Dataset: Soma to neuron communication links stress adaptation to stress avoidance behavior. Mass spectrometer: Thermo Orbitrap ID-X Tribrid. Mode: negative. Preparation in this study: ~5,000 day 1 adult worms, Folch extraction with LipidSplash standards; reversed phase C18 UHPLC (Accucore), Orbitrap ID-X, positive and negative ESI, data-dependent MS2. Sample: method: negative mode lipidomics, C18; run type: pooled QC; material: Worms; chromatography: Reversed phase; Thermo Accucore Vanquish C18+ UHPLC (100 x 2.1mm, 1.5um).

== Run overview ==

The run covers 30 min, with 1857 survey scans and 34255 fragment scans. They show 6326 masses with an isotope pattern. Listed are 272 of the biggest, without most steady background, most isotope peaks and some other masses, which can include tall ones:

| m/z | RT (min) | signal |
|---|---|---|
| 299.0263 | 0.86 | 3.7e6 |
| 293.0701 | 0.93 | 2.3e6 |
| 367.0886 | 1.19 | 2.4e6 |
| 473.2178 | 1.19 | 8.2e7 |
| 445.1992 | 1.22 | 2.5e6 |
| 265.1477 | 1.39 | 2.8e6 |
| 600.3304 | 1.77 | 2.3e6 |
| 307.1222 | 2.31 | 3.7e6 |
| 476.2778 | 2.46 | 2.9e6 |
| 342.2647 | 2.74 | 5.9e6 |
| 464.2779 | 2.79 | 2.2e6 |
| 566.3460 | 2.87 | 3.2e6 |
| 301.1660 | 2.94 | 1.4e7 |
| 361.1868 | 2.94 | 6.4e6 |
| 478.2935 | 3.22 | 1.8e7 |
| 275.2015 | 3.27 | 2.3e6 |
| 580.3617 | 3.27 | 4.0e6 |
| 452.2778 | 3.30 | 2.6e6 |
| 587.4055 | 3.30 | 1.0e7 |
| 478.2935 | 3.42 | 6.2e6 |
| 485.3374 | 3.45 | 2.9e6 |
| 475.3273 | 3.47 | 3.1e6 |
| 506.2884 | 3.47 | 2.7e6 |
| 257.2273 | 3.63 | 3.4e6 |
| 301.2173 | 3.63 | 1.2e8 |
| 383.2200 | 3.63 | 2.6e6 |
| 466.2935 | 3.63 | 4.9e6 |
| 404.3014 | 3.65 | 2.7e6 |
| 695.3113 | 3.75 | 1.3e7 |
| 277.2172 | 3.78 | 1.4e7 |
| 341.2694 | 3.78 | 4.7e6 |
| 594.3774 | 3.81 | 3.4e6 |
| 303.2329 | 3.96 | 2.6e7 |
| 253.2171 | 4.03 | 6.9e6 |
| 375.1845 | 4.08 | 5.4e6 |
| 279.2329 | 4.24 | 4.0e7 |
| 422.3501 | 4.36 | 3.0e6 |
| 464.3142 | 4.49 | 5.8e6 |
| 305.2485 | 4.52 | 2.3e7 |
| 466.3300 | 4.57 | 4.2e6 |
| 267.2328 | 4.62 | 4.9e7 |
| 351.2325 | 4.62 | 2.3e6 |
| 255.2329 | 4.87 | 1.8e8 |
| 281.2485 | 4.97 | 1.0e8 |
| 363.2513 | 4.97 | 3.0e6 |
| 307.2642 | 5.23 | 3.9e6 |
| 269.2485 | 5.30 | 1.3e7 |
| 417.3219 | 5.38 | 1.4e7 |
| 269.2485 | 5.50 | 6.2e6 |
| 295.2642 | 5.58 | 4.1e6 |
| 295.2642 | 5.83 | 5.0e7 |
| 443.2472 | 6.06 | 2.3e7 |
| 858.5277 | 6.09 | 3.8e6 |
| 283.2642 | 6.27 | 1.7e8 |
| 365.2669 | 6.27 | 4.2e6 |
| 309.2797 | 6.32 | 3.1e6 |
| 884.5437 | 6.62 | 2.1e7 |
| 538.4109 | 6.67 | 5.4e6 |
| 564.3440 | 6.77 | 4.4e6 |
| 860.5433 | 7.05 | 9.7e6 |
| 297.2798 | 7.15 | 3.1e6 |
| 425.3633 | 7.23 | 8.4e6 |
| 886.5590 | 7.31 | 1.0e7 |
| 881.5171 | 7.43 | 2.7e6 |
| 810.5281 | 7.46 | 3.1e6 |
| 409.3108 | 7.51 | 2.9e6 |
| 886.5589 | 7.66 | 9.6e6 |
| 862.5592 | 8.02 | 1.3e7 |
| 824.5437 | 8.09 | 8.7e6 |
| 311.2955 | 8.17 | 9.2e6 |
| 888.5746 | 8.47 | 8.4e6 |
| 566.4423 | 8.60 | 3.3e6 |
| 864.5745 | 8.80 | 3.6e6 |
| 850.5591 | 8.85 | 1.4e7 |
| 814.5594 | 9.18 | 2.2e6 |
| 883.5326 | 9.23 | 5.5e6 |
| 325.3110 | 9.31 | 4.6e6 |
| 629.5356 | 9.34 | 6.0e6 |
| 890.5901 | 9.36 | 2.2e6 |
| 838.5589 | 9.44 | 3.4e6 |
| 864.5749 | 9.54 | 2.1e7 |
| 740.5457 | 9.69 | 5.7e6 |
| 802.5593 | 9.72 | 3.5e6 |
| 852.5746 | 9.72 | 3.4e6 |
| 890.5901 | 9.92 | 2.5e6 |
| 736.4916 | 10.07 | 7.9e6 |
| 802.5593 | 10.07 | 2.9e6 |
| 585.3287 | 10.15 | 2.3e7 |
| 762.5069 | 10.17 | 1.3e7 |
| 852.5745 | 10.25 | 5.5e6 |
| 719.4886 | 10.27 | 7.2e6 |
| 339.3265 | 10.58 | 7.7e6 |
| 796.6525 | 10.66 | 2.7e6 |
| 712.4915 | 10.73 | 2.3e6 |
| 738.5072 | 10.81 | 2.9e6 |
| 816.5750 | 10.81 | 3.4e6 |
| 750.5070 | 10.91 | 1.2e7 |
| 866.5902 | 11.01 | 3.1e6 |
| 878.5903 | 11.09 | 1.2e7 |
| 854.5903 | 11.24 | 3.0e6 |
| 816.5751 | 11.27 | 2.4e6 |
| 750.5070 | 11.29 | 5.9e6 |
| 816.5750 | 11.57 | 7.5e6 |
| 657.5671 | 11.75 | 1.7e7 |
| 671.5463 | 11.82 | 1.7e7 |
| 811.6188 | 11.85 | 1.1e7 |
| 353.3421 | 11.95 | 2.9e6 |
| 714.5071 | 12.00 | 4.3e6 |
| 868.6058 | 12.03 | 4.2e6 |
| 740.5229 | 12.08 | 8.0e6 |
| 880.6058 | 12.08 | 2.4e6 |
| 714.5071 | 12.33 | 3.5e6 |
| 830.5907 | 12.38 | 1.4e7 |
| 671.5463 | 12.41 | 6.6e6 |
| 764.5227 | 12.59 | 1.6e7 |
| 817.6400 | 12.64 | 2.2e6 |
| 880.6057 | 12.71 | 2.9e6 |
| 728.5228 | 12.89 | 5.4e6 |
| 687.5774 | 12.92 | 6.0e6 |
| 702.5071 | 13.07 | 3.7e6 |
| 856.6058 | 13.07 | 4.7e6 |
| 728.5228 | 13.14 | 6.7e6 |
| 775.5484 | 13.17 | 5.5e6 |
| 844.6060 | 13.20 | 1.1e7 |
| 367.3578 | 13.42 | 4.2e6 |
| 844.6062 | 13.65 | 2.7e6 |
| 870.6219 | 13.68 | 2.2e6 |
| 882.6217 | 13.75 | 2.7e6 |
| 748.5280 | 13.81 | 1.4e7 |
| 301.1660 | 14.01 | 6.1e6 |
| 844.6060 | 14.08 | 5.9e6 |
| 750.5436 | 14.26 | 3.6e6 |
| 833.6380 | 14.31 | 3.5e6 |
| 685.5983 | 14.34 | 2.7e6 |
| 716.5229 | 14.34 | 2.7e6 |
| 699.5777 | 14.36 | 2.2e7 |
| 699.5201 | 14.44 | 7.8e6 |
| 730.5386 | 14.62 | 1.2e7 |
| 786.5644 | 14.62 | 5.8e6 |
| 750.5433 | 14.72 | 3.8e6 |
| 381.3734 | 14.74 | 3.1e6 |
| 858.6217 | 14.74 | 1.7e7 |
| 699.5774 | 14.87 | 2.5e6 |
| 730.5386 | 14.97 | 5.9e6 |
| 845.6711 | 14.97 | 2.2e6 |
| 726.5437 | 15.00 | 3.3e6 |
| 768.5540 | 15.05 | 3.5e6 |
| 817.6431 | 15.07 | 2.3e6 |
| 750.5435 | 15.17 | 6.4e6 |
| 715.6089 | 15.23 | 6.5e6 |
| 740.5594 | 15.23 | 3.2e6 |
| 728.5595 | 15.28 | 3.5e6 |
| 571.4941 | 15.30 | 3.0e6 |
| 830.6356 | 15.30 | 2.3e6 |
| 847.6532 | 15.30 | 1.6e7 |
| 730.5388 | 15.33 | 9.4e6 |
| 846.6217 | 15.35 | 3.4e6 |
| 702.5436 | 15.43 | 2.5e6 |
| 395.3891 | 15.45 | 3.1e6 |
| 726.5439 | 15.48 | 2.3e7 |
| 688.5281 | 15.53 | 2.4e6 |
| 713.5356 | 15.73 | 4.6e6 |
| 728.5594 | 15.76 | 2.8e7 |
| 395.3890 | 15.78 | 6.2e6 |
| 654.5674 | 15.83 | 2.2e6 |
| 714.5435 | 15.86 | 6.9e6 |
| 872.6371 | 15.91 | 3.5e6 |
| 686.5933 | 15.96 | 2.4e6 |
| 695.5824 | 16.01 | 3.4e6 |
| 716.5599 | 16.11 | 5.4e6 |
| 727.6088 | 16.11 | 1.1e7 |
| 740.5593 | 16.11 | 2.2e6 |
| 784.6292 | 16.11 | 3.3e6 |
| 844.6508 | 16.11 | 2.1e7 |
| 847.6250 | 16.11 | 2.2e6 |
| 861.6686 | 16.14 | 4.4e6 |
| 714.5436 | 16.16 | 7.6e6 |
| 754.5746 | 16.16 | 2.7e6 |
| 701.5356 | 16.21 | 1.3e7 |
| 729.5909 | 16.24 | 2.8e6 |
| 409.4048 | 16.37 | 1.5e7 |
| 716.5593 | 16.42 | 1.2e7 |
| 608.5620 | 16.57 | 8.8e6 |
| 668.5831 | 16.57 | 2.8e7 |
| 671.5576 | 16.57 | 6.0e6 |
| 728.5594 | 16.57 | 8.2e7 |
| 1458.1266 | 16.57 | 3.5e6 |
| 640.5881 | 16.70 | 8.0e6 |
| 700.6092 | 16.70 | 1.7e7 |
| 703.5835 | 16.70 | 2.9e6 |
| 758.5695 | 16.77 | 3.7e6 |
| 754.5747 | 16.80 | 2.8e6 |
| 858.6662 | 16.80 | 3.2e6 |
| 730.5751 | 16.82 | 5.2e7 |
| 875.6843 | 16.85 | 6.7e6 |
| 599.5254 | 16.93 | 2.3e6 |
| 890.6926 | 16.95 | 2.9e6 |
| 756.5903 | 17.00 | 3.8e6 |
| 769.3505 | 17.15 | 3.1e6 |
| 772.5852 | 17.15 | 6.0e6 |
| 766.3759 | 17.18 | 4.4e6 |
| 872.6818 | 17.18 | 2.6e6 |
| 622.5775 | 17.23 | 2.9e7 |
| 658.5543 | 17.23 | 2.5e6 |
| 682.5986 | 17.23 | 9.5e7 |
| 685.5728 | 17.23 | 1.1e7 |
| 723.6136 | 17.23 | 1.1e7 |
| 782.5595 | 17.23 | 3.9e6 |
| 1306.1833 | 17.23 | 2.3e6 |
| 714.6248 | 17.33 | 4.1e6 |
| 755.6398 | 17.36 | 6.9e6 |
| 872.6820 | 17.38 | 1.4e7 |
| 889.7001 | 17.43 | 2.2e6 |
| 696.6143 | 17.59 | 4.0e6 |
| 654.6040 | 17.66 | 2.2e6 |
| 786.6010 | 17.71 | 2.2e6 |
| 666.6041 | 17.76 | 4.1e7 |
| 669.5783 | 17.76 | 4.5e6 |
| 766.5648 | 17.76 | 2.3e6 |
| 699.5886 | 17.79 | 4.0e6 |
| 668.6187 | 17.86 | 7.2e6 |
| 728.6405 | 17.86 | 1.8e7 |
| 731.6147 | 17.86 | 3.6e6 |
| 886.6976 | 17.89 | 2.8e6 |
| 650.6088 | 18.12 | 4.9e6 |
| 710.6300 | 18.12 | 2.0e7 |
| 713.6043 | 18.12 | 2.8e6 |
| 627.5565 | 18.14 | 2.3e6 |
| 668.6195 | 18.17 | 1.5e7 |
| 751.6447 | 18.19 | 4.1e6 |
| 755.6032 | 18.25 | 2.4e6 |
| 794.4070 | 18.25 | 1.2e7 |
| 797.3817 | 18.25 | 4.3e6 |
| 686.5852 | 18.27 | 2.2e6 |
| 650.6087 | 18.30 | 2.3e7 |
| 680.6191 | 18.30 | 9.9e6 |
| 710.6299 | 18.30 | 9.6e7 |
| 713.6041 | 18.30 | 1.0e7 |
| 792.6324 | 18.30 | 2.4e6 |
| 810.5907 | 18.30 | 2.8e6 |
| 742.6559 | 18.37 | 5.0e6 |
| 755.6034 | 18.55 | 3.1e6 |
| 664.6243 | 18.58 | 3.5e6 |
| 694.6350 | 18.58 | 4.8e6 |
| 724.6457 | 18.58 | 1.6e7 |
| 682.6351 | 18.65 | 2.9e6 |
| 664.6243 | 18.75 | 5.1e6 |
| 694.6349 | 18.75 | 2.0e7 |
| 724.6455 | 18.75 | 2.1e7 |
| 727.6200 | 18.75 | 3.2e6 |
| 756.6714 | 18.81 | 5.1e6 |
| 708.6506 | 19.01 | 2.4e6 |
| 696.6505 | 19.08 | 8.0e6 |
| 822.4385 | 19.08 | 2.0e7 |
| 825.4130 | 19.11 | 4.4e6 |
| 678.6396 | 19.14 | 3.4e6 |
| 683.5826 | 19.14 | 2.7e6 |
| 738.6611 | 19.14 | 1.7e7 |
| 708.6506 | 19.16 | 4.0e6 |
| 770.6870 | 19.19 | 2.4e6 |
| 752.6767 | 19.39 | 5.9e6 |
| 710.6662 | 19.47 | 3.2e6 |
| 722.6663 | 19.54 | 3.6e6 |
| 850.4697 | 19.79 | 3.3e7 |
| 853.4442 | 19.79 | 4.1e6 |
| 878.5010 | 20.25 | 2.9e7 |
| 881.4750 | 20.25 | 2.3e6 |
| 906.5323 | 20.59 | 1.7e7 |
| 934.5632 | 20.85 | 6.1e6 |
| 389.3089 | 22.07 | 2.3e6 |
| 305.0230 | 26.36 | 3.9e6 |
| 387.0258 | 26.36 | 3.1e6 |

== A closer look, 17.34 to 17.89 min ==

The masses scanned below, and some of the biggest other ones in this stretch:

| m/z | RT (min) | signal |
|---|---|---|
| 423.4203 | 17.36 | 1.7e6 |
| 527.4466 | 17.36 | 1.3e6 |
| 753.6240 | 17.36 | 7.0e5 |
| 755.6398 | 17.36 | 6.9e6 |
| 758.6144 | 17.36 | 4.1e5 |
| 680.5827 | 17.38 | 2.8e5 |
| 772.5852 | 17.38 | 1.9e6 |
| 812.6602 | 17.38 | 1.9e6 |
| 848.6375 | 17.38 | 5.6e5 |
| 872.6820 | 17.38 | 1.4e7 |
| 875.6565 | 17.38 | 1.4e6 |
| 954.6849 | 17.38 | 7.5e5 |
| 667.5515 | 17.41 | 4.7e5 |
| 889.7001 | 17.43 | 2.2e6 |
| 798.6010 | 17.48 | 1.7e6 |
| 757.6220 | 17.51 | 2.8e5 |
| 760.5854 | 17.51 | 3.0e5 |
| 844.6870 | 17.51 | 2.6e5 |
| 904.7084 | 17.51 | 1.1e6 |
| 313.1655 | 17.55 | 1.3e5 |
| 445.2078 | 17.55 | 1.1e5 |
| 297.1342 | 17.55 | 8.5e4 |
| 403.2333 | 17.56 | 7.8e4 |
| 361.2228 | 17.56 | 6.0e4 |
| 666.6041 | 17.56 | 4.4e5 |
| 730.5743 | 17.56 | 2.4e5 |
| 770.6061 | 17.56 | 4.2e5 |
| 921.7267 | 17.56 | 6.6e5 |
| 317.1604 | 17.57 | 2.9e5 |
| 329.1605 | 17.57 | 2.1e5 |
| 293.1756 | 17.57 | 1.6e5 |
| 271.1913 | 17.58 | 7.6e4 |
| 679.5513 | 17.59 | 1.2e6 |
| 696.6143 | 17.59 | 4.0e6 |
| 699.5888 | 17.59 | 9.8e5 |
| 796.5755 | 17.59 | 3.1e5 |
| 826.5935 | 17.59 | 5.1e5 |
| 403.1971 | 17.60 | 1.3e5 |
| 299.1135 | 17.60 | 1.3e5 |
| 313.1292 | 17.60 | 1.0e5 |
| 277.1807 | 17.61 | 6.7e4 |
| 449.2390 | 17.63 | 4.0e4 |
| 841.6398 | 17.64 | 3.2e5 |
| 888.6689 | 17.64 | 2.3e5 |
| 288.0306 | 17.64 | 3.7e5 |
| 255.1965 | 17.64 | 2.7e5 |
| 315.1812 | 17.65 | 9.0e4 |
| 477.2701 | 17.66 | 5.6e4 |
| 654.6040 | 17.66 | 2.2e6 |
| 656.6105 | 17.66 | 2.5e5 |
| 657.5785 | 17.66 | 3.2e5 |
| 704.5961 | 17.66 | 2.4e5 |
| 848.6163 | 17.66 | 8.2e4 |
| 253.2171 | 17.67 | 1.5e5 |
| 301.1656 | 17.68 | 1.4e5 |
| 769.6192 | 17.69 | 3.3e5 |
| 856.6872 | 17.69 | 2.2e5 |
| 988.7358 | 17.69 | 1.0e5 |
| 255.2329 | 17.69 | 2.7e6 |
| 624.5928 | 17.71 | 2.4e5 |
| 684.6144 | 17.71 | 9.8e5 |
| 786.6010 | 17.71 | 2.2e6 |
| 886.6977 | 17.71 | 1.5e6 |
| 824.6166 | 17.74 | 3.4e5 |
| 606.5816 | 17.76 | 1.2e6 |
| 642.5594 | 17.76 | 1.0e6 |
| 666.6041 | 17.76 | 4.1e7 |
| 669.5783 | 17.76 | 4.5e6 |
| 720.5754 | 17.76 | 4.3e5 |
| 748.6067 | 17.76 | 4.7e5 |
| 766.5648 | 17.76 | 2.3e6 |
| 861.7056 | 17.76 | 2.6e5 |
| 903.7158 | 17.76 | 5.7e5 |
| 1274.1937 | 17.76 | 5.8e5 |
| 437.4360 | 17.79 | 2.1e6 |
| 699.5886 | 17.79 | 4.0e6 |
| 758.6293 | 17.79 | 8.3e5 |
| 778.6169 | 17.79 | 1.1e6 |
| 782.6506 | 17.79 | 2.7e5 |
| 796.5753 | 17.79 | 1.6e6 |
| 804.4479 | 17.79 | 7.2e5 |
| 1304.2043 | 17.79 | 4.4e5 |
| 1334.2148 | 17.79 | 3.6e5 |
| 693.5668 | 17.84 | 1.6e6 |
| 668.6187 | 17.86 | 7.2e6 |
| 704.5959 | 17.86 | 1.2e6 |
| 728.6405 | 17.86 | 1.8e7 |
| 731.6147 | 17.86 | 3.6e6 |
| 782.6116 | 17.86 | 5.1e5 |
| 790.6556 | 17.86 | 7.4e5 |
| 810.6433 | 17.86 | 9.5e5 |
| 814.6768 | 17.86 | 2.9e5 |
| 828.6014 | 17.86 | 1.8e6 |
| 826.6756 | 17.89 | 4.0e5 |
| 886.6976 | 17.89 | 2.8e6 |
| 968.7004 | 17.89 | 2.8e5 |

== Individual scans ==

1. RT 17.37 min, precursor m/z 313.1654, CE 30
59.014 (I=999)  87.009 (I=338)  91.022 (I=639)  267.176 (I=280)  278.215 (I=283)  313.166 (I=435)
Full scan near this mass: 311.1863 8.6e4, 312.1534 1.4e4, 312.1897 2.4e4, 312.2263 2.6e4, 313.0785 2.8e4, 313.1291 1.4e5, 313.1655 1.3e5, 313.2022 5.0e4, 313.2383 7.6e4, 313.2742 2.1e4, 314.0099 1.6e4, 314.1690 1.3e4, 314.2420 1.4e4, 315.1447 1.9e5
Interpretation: Ion formula probably C16H25O6-. A better scan would help confirm this. The spectrum may be mixed.
Annotated peaks: 59.014: C2H3O2-; 87.009: C3H3O3-; 313.166: precursor

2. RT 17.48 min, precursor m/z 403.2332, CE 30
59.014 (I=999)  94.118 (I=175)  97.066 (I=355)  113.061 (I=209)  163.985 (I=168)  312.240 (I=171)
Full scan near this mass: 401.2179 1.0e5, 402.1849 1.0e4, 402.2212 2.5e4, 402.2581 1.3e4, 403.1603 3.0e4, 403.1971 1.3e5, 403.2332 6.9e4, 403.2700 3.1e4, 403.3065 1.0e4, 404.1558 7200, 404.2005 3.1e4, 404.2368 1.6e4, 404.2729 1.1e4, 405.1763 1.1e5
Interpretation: The ion is C20H35O8-.
Annotated peaks: 59.014: C2H3O2-; 97.066: C6H9O-; 113.061: C6H9O2-

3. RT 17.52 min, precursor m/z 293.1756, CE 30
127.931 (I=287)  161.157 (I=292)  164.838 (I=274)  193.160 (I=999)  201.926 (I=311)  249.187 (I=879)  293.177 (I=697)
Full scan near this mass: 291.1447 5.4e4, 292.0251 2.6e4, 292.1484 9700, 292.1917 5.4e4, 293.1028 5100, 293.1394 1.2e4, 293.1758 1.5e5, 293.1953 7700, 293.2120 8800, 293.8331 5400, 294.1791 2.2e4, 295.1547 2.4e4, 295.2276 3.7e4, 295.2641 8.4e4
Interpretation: The ion is C17H25O4-.
Annotated peaks: 193.160: C13H21O-; 249.187: C16H25O2- (loss of CO2); 293.177: precursor

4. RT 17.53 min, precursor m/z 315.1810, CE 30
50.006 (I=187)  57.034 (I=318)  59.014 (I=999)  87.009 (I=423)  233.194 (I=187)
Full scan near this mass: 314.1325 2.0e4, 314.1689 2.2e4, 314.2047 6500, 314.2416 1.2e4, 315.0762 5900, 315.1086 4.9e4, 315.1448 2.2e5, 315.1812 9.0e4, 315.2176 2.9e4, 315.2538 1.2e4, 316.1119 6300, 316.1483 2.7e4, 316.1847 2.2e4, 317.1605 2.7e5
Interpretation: The ion is C16H27O6-.
Annotated peaks: 57.034: C3H5O-; 59.014: C2H3O2-; 87.009: C3H3O3-

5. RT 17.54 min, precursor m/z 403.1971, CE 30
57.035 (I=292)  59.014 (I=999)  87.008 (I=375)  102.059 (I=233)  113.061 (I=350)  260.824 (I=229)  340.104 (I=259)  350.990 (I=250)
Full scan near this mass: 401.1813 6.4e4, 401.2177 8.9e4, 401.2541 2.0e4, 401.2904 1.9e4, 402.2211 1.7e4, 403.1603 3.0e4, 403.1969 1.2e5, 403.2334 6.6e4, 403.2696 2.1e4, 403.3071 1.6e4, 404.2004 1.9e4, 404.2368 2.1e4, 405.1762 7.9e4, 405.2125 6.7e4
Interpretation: The ion is C19H31O9-.
Annotated peaks: 57.035: C3H5O-; 59.014: C2H3O2-; 87.008: C3H3O3-; 113.061: C6H9O2-

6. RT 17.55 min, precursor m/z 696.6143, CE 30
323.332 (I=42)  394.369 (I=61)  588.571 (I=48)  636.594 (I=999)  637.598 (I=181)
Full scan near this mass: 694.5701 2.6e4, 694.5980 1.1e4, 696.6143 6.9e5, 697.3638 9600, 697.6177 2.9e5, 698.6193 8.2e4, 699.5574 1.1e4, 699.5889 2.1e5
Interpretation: The ion is C42H82NO6-.
Annotated peaks: 323.332: C22H43O-; 394.369: C25H48NO2-; 588.571: C39H74NO2-; 636.594: C40H78NO4- (loss of C2H4O2)

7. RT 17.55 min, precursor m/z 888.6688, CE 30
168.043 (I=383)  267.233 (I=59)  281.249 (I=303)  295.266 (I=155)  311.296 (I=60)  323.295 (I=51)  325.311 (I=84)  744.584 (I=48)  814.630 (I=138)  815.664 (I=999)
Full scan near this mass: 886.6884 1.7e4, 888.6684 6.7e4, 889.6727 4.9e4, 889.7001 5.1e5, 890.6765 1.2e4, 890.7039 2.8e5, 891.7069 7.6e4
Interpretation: Fragments are those of a phosphatidylcholine. Mass fits PC 39:1, C47H92NO8P, as [M+CH3COO]-. Sum composition; the individual chains are not resolved.
Annotated peaks: 168.043: C4H11NO4P-; 267.233: C17H31O2-; 281.249: C18H33O2-; 311.296: C20H39O2-; 323.295: C21H39O2-; 325.311: C21H41O2-

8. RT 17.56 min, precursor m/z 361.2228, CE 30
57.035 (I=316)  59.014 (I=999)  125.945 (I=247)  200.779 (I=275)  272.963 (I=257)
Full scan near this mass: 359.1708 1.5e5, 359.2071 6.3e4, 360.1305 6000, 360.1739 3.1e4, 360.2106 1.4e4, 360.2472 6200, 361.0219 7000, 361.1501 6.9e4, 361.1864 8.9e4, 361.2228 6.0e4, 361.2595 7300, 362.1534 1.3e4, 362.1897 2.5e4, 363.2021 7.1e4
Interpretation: The ion is C18H33O7-.
Annotated peaks: 57.035: C3H5O-; 59.014: C2H3O2-

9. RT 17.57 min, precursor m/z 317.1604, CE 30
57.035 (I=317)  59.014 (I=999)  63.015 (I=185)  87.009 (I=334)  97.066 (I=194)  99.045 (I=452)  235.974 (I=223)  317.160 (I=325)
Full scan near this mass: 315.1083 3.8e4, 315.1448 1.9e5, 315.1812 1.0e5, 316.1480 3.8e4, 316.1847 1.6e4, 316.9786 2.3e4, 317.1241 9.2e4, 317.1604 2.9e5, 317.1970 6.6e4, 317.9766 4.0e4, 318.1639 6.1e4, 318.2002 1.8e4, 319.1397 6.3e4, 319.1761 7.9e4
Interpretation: The ion is C15H25O7-.
Annotated peaks: 57.035: C3H5O-; 59.014: C2H3O2-; 87.009: C3H3O3-; 97.066: C6H9O-; 99.045: C5H7O2-; 317.160: precursor

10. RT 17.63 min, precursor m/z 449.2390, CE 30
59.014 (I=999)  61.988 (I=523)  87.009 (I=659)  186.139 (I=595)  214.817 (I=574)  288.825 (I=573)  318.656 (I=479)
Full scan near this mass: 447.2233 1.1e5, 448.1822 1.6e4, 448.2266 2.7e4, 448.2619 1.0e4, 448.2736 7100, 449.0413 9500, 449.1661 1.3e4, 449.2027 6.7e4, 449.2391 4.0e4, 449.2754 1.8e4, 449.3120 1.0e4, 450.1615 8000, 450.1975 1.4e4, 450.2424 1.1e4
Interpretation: Ion formula probably C21H37O10-. Another ion of the same compound would help confirm this. Much of the strong signal is not assigned to this ion. The spectrum may be mixed.

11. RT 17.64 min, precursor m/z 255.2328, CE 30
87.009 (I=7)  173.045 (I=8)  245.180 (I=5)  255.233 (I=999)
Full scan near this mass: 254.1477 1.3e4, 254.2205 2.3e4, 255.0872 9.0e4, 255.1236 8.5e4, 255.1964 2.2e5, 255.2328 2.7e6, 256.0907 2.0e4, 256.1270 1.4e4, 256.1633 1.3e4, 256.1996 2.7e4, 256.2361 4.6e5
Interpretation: The ion is C16H31O2-. May be an in-source fragment.

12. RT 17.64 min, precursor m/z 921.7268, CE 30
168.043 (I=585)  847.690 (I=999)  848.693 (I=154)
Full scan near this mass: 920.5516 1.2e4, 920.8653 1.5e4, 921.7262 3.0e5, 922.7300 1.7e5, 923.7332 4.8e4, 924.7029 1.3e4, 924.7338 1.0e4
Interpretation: A weak lead: SM 43:0;O4, C48H99N2O8P, [M+CH3COO]-.
Annotated peaks: 168.043: C4H11NO4P-; 847.690: C47H96N2O8P- (loss of C3H6O2)

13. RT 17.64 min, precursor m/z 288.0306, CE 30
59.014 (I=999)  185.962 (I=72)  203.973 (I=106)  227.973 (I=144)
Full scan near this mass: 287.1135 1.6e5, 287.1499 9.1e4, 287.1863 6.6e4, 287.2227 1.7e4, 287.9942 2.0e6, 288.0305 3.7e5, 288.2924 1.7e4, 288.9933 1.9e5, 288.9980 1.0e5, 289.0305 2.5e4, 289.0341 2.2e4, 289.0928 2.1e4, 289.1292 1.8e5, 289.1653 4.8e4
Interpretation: Formula candidates: C7H15NO7PS-, score 0.10. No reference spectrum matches. The spectrum may be mixed.

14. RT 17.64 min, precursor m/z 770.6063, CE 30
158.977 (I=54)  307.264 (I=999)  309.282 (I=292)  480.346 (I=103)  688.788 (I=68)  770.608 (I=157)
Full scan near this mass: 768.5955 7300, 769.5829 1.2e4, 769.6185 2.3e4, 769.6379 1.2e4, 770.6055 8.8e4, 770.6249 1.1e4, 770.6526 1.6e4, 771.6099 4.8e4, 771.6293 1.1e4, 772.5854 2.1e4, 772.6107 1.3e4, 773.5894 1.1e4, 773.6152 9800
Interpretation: Ion formula probably C44H85NO7P-.
Annotated peaks: 307.264: C20H35O2-; 480.346: C24H51NO6P-; 770.608: precursor

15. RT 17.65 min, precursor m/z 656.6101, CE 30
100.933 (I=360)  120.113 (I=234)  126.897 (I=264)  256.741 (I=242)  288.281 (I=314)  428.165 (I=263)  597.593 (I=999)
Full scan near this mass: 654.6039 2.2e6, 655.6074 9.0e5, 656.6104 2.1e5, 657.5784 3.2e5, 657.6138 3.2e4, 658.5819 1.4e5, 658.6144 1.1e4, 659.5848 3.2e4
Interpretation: Likely inorganic or metal-containing ion.

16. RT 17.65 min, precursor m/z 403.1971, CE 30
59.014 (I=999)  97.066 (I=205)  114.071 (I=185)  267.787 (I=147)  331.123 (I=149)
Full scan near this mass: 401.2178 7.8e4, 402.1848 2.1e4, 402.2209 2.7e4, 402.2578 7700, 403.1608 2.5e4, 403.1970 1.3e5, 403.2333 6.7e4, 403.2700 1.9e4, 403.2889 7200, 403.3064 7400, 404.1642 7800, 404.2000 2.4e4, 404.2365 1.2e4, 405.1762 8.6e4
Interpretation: Ion formula probably C19H31O9-.
Annotated peaks: 59.014: C2H3O2-; 97.066: C6H9O-

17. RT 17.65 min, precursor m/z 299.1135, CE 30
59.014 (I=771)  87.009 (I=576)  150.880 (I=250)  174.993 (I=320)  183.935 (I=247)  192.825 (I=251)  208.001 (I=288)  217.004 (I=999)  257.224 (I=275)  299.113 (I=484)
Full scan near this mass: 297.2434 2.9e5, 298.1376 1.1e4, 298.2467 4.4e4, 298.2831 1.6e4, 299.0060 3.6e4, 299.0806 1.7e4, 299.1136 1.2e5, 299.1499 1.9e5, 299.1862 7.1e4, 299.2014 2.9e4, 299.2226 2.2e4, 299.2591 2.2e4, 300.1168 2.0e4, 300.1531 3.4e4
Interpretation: Ion formula probably C14H19O7-. A better scan would help confirm this. The spectrum may be mixed.

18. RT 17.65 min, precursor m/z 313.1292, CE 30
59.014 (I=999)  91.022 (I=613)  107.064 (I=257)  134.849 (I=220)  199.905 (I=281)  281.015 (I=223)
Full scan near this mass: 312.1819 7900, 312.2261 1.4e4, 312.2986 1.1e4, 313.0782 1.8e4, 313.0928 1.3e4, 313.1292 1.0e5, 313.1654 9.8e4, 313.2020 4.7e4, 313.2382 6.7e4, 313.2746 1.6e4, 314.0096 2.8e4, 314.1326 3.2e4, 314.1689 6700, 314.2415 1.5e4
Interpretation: The ion is C15H21O7-. Another ion of the same compound would help confirm this. The spectrum may be mixed.

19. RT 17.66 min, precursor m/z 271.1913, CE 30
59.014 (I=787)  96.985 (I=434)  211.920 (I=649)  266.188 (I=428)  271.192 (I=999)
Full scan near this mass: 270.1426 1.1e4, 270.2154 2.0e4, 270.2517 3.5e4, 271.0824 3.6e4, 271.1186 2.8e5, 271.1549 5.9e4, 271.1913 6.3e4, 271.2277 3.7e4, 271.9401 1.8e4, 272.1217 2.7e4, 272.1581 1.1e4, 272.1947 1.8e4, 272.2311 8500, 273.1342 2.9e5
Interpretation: Ion formula probably C15H27O4-. The spectrum may be mixed.

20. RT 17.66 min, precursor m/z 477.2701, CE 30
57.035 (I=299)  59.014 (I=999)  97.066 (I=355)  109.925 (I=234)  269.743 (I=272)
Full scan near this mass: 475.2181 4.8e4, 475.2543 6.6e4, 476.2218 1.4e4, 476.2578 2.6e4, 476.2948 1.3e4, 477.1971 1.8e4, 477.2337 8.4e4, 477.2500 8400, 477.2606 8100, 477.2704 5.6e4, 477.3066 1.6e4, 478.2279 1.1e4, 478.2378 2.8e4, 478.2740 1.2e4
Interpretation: Ion formula probably C23H41O10-. Another ion of the same compound would help confirm this. The spectrum may be mixed.
Annotated peaks: 57.035: C3H5O-; 59.014: C2H3O2-; 97.066: C6H9O-

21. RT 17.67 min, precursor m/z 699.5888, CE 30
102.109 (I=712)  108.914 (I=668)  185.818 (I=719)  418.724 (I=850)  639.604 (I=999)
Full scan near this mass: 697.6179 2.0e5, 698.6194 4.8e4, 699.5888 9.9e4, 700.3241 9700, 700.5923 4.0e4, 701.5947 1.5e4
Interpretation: Likely inorganic or metal-containing ion.

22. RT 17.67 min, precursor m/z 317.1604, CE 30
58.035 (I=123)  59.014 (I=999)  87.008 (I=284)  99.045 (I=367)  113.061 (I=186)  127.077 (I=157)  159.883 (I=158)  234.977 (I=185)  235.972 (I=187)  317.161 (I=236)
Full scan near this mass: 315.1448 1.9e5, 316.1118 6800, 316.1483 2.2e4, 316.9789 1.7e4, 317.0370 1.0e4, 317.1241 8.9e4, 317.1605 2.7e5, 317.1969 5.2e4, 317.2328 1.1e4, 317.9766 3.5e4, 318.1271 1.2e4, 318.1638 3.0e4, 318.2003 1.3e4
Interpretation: Ion formula probably C15H25O7-.
Annotated peaks: 59.014: C2H3O2-; 87.008: C3H3O3-; 99.045: C5H7O2-; 113.061: C6H9O2-; 127.077: C7H11O2-; 317.161: precursor

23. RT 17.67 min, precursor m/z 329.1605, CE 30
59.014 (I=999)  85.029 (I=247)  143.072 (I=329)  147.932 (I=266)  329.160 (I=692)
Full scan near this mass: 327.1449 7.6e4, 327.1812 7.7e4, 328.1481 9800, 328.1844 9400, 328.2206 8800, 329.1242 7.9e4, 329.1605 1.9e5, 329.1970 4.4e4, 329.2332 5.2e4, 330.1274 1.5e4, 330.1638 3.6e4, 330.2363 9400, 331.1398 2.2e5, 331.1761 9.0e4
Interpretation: Ion formula probably C16H25O7-.
Annotated peaks: 59.014: C2H3O2-; 85.029: C4H5O2-; 329.160: precursor

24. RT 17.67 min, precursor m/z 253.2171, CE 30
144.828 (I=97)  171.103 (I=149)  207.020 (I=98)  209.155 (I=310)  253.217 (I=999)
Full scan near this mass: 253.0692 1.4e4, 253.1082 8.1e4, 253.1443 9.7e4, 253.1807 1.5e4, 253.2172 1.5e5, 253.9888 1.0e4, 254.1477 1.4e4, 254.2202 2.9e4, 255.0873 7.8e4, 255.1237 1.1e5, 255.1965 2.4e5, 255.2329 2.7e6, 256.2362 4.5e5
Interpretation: Likely formula C16H30O2 ([M-H]-, ion C16H29O2-). The spectrum may be mixed.

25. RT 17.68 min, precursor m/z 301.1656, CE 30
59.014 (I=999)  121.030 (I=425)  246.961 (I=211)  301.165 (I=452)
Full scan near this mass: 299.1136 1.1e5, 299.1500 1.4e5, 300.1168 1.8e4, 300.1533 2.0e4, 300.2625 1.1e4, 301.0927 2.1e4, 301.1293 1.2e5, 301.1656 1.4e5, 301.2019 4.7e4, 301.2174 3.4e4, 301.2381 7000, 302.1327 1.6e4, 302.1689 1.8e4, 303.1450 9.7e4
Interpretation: Ion formula probably C15H25O6-. The spectrum may be mixed.
Annotated peaks: 59.014: C2H3O2-; 121.030: C7H5O2-; 301.165: precursor

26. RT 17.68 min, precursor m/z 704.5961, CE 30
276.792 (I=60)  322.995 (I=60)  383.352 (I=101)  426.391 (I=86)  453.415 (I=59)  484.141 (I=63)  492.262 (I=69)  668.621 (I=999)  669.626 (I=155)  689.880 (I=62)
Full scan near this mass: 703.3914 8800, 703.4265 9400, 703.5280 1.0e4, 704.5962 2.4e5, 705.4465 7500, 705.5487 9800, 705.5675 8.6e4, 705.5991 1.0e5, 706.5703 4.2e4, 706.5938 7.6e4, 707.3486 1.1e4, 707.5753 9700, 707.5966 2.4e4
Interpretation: Ion formula probably C41H83ClNO5-. A better scan would help confirm this.
Annotated peaks: 383.352: C24H47O3-; 668.621: C41H82NO5- (loss of HCl)

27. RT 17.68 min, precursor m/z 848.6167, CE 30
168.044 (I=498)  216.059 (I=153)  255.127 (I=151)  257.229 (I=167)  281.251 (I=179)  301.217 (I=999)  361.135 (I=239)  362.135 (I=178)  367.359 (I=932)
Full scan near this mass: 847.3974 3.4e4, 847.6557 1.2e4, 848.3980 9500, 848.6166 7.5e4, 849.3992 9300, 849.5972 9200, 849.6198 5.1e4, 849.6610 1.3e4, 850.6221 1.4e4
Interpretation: Likely formula C49H88NO8P ([M-H]-, ion C49H87NO8P-). Likely class: Glycerophospholipids.
Annotated peaks: 168.044: C11H6NO-; 255.127: C16H17NO2-•; 301.217: C20H29O2-; 367.359: C24H47O2-

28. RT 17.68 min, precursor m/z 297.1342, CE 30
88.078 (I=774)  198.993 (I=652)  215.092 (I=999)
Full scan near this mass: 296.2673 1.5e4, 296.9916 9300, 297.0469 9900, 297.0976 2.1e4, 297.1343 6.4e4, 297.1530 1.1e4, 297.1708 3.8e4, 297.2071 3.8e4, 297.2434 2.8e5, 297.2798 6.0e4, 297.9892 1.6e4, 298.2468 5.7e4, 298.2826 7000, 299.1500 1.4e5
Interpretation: Ion formula probably C15H21O6-. A better scan would help confirm this. The spectrum may be mixed.

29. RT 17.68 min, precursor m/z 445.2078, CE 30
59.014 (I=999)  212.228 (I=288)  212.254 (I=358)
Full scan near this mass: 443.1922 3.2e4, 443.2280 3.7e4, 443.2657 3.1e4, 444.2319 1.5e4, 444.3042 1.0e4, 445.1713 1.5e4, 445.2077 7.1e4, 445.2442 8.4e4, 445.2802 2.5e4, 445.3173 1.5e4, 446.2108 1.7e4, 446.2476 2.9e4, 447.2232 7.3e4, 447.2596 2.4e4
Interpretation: Ion formula probably C21H33O10-. A better scan would help confirm this. The spectrum may be mixed.
Annotated peaks: 59.014: C2H3O2-

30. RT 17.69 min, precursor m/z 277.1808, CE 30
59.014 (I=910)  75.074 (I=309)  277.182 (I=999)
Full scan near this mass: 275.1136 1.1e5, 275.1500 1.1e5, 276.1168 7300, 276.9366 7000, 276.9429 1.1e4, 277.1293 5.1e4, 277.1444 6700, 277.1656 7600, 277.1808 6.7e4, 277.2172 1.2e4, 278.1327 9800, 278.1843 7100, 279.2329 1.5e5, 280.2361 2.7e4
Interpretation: The ion is C17H25O3-. A better scan would help confirm this. The spectrum may be mixed.
Annotated peaks: 59.014: C2H3O2-; 277.182: precursor

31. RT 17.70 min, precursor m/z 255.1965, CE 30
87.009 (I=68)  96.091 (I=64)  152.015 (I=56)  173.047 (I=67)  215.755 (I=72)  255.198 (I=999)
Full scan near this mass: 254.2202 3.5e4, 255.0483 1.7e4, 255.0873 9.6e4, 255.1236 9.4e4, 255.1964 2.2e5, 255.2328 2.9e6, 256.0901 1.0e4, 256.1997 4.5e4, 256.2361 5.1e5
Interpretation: The ion is C15H27O3-. A better scan would help confirm this. The spectrum may be mixed.

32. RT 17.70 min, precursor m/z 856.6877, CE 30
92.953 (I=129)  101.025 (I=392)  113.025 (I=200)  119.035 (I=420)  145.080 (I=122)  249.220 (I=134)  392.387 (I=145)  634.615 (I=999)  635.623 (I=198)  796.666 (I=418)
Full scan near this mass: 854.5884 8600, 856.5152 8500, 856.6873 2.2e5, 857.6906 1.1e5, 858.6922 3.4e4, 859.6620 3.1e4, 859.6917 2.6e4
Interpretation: Likely formula C47H91NO8 ([M+CH3COO]-, ion C49H94NO10-).
Annotated peaks: 101.025: C4H5O3-; 113.025: C5H5O3-; 119.035: C4H7O4-; 634.615: C41H80NO3-; 796.666: C47H90NO8- (loss of C2H4O2)

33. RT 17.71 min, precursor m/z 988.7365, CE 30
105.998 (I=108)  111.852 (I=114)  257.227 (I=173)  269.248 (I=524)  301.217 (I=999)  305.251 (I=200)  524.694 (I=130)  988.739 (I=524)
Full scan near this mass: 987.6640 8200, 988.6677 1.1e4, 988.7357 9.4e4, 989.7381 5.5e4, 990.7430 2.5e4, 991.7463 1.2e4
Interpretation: Likely formula C58H104NO9P ([M-H]-, ion C58H103NO9P-).
Annotated peaks: 257.227: C19H29-; 269.248: C17H33O2-; 301.217: C20H29O2-; 988.739: precursor
Possible structures for C58H104NO9P [M-H]- (probability): 0.09 CCC=CCC=CCC=CCC=CCC=CCCCC(=O)OC(COC(=O)CCCCCCCCCCCCCCCC)COP(=O)(O)OCCNC(=O)CCCCCCCCCCCCCCC; 0.05 CCC=CCC=CCC=CCC=CCC=CCCCC(=O)OCC(COP(=O)(O)OCCNC(=O)CCCCCCCCCCCCCCC)OC(=O)CCCCCCCCCCCCCCCC; 0.86 none of these

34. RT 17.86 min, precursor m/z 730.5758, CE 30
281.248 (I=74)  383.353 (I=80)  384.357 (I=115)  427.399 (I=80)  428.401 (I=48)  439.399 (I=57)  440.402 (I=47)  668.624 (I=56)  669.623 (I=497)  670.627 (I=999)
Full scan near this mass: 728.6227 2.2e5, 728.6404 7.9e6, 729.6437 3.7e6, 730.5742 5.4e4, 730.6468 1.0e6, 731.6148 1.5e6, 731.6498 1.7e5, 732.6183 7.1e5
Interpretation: Ion formula probably C41H81NO7P-. Much of the strong signal is not assigned to this ion. The spectrum may be mixed.

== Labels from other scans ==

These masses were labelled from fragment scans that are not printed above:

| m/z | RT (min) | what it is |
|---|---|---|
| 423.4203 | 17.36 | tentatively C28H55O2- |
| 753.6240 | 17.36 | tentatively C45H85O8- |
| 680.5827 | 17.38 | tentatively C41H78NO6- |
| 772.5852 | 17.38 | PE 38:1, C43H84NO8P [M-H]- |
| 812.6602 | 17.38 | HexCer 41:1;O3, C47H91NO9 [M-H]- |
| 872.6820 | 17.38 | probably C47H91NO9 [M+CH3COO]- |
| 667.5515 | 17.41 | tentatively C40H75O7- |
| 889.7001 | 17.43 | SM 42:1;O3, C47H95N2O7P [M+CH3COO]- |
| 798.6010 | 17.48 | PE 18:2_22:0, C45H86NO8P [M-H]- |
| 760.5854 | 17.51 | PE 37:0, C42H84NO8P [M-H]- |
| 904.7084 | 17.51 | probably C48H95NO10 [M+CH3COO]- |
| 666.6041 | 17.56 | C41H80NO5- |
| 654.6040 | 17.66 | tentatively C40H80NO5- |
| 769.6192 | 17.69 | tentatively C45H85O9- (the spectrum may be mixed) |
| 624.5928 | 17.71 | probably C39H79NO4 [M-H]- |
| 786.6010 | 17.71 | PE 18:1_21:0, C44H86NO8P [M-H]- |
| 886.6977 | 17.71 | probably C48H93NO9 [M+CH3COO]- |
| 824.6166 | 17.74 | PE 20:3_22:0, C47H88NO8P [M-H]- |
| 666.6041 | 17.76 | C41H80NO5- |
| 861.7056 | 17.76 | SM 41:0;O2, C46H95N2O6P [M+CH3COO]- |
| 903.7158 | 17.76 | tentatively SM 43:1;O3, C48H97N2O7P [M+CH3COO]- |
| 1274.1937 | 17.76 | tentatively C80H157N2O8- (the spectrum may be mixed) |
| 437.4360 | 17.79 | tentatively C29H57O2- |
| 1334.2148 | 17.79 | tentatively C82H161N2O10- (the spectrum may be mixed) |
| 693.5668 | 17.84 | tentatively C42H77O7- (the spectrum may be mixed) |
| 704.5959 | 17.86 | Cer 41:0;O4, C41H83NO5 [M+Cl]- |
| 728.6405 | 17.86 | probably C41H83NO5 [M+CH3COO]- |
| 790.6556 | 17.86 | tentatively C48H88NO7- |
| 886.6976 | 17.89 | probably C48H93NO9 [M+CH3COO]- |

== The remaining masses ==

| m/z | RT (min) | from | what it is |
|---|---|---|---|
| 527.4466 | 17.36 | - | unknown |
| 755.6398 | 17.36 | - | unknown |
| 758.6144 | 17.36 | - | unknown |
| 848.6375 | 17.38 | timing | probably [M+Cl]- of the molecule that gives 812.6602 (HexCer 41:1;O3) |
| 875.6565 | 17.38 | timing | probably [M+NO3]- of the molecule that gives 812.6602 (HexCer 41:1;O3) |
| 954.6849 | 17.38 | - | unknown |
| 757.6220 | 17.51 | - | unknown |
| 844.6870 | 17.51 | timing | probably [M-H]- of the molecule that gives 904.7084 (C48H95NO10) |
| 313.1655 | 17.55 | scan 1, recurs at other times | tentatively C16H25O6- (the spectrum may be mixed) (perhaps background, or a peak's tail) |
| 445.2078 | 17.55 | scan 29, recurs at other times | tentatively C21H33O10- (the spectrum may be mixed) (perhaps background, or a peak's tail) |
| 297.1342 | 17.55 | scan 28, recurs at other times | tentatively C15H21O6- (the spectrum may be mixed) (perhaps background, or a peak's tail) |
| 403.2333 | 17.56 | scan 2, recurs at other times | C20H35O8- (perhaps background, or a peak's tail) |
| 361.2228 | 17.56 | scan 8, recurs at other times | C18H33O7- (perhaps background, or a peak's tail) |
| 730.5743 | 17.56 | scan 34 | tentatively C41H81NO7P- (the spectrum may be mixed) |
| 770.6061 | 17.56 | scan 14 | tentatively C44H85NO7P- |
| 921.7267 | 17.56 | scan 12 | tentatively SM 43:0;O4, C48H99N2O8P [M+CH3COO]- |
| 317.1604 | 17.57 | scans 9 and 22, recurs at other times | C15H25O7- (perhaps background, or a peak's tail) |
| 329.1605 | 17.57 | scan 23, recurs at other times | tentatively C16H25O7- (perhaps background, or a peak's tail) |
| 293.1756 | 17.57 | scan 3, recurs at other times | C17H25O4- (perhaps background, or a peak's tail) |
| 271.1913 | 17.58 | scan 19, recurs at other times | tentatively C15H27O4- (the spectrum may be mixed) (perhaps background, or a peak's tail) |
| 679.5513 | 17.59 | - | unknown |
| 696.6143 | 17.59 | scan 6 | C42H82NO6- |
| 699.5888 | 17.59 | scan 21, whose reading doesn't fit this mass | unknown |
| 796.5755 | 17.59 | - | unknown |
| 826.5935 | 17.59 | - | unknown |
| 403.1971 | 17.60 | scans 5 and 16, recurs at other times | C19H31O9- (perhaps background, or a peak's tail) |
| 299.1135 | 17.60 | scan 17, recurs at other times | tentatively C14H19O7- (the spectrum may be mixed) (perhaps background, or a peak's tail) |
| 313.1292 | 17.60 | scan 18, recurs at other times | probably C15H21O7- (the spectrum may be mixed) (perhaps background, or a peak's tail) |
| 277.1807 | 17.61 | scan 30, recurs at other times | probably C17H25O3- (the spectrum may be mixed) (perhaps background, or a peak's tail) |
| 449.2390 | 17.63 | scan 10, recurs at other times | tentatively C21H37O10- (the spectrum may be mixed) (perhaps background, or a peak's tail) |
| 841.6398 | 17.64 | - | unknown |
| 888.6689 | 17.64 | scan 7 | PC 39:1, C47H92NO8P [M+CH3COO]- |
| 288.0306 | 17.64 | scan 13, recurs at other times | unknown (perhaps background, or a peak's tail) |
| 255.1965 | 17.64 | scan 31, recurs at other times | probably C15H27O3- (the spectrum may be mixed) (perhaps background, or a peak's tail) |
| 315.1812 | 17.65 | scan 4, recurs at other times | C16H27O6- (perhaps background, or a peak's tail) |
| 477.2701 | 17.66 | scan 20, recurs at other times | tentatively C23H41O10- (the spectrum may be mixed) (perhaps background, or a peak's tail) |
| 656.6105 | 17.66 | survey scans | probably an isotope peak of 654.6040 |
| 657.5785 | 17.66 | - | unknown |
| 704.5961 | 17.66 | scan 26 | tentatively C41H83ClNO5- |
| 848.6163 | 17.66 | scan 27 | probably C49H88NO8P [M-H]- |
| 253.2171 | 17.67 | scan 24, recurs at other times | probably C16H30O2 [M-H]- (the spectrum may be mixed) (perhaps background, or a peak's tail) |
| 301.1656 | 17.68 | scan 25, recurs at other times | tentatively C15H25O6- (the spectrum may be mixed) (perhaps background, or a peak's tail) |
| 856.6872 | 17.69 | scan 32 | probably C47H91NO8 [M+CH3COO]- |
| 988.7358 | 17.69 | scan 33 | probably C58H104NO9P [M-H]- |
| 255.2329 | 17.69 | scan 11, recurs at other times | probably C16H31O2- (perhaps background, or a peak's tail) |
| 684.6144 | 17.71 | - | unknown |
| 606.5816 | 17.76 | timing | probably [M-H]- of the molecule that gives 666.6041 (C39H77NO3) |
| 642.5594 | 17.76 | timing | probably [M+Cl]- of the molecule that gives 666.6041 (C39H77NO3) |
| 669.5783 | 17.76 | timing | probably [M+NO3]- of the molecule that gives 666.6041 (C39H77NO3) |
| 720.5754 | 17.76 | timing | probably [M+CF3COO]- of the molecule that gives 666.6041 (C39H77NO3) |
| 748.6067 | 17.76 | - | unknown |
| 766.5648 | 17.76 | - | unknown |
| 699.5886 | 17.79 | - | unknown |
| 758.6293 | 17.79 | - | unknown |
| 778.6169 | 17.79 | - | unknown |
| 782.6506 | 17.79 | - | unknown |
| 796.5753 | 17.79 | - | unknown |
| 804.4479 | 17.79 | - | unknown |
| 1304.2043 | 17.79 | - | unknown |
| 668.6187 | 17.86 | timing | probably [M-H]- of the molecule that gives 704.5959 (Cer 41:0;O4) |
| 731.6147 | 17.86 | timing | probably [M+NO3]- of the molecule that gives 704.5959 (Cer 41:0;O4) |
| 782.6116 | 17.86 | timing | probably [M+CF3COO]- of the molecule that gives 704.5959 (Cer 41:0;O4) |
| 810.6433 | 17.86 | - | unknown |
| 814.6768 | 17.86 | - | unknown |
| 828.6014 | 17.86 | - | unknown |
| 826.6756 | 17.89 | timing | probably [M-H]- of the molecule that gives 886.6976 (C48H93NO9) |
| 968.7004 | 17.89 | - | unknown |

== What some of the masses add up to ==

- At 17.38 min, 3 masses probably come from one molecule, HexCer 41:1;O3 (C47H91NO9): 812.6602 [M-H]-, 848.6375 [M+Cl]- and 875.6565 [M+NO3]-.
- At 17.51 min, 2 masses probably come from one molecule, C48H95NO10: 904.7084 [M+CH3COO]- and 844.6870 [M-H]-.
- At 17.76 min, 5 masses probably come from one molecule, C39H77NO3: 666.6041 [M+CH3COO]-, 606.5816 [M-H]-, 642.5594 [M+Cl]-, 669.5783 [M+NO3]- and 720.5754 [M+CF3COO]-.
- At 17.86 min, 4 masses probably come from one molecule, Cer 41:0;O4 (C41H83NO5): 704.5959 [M+Cl]-, 668.6187 [M-H]-, 731.6147 [M+NO3]- and 782.6116 [M+CF3COO]-.
- At 17.89 min, 2 masses probably come from one molecule, C48H93NO9: 886.6976 [M+CH3COO]- and 826.6756 [M-H]-.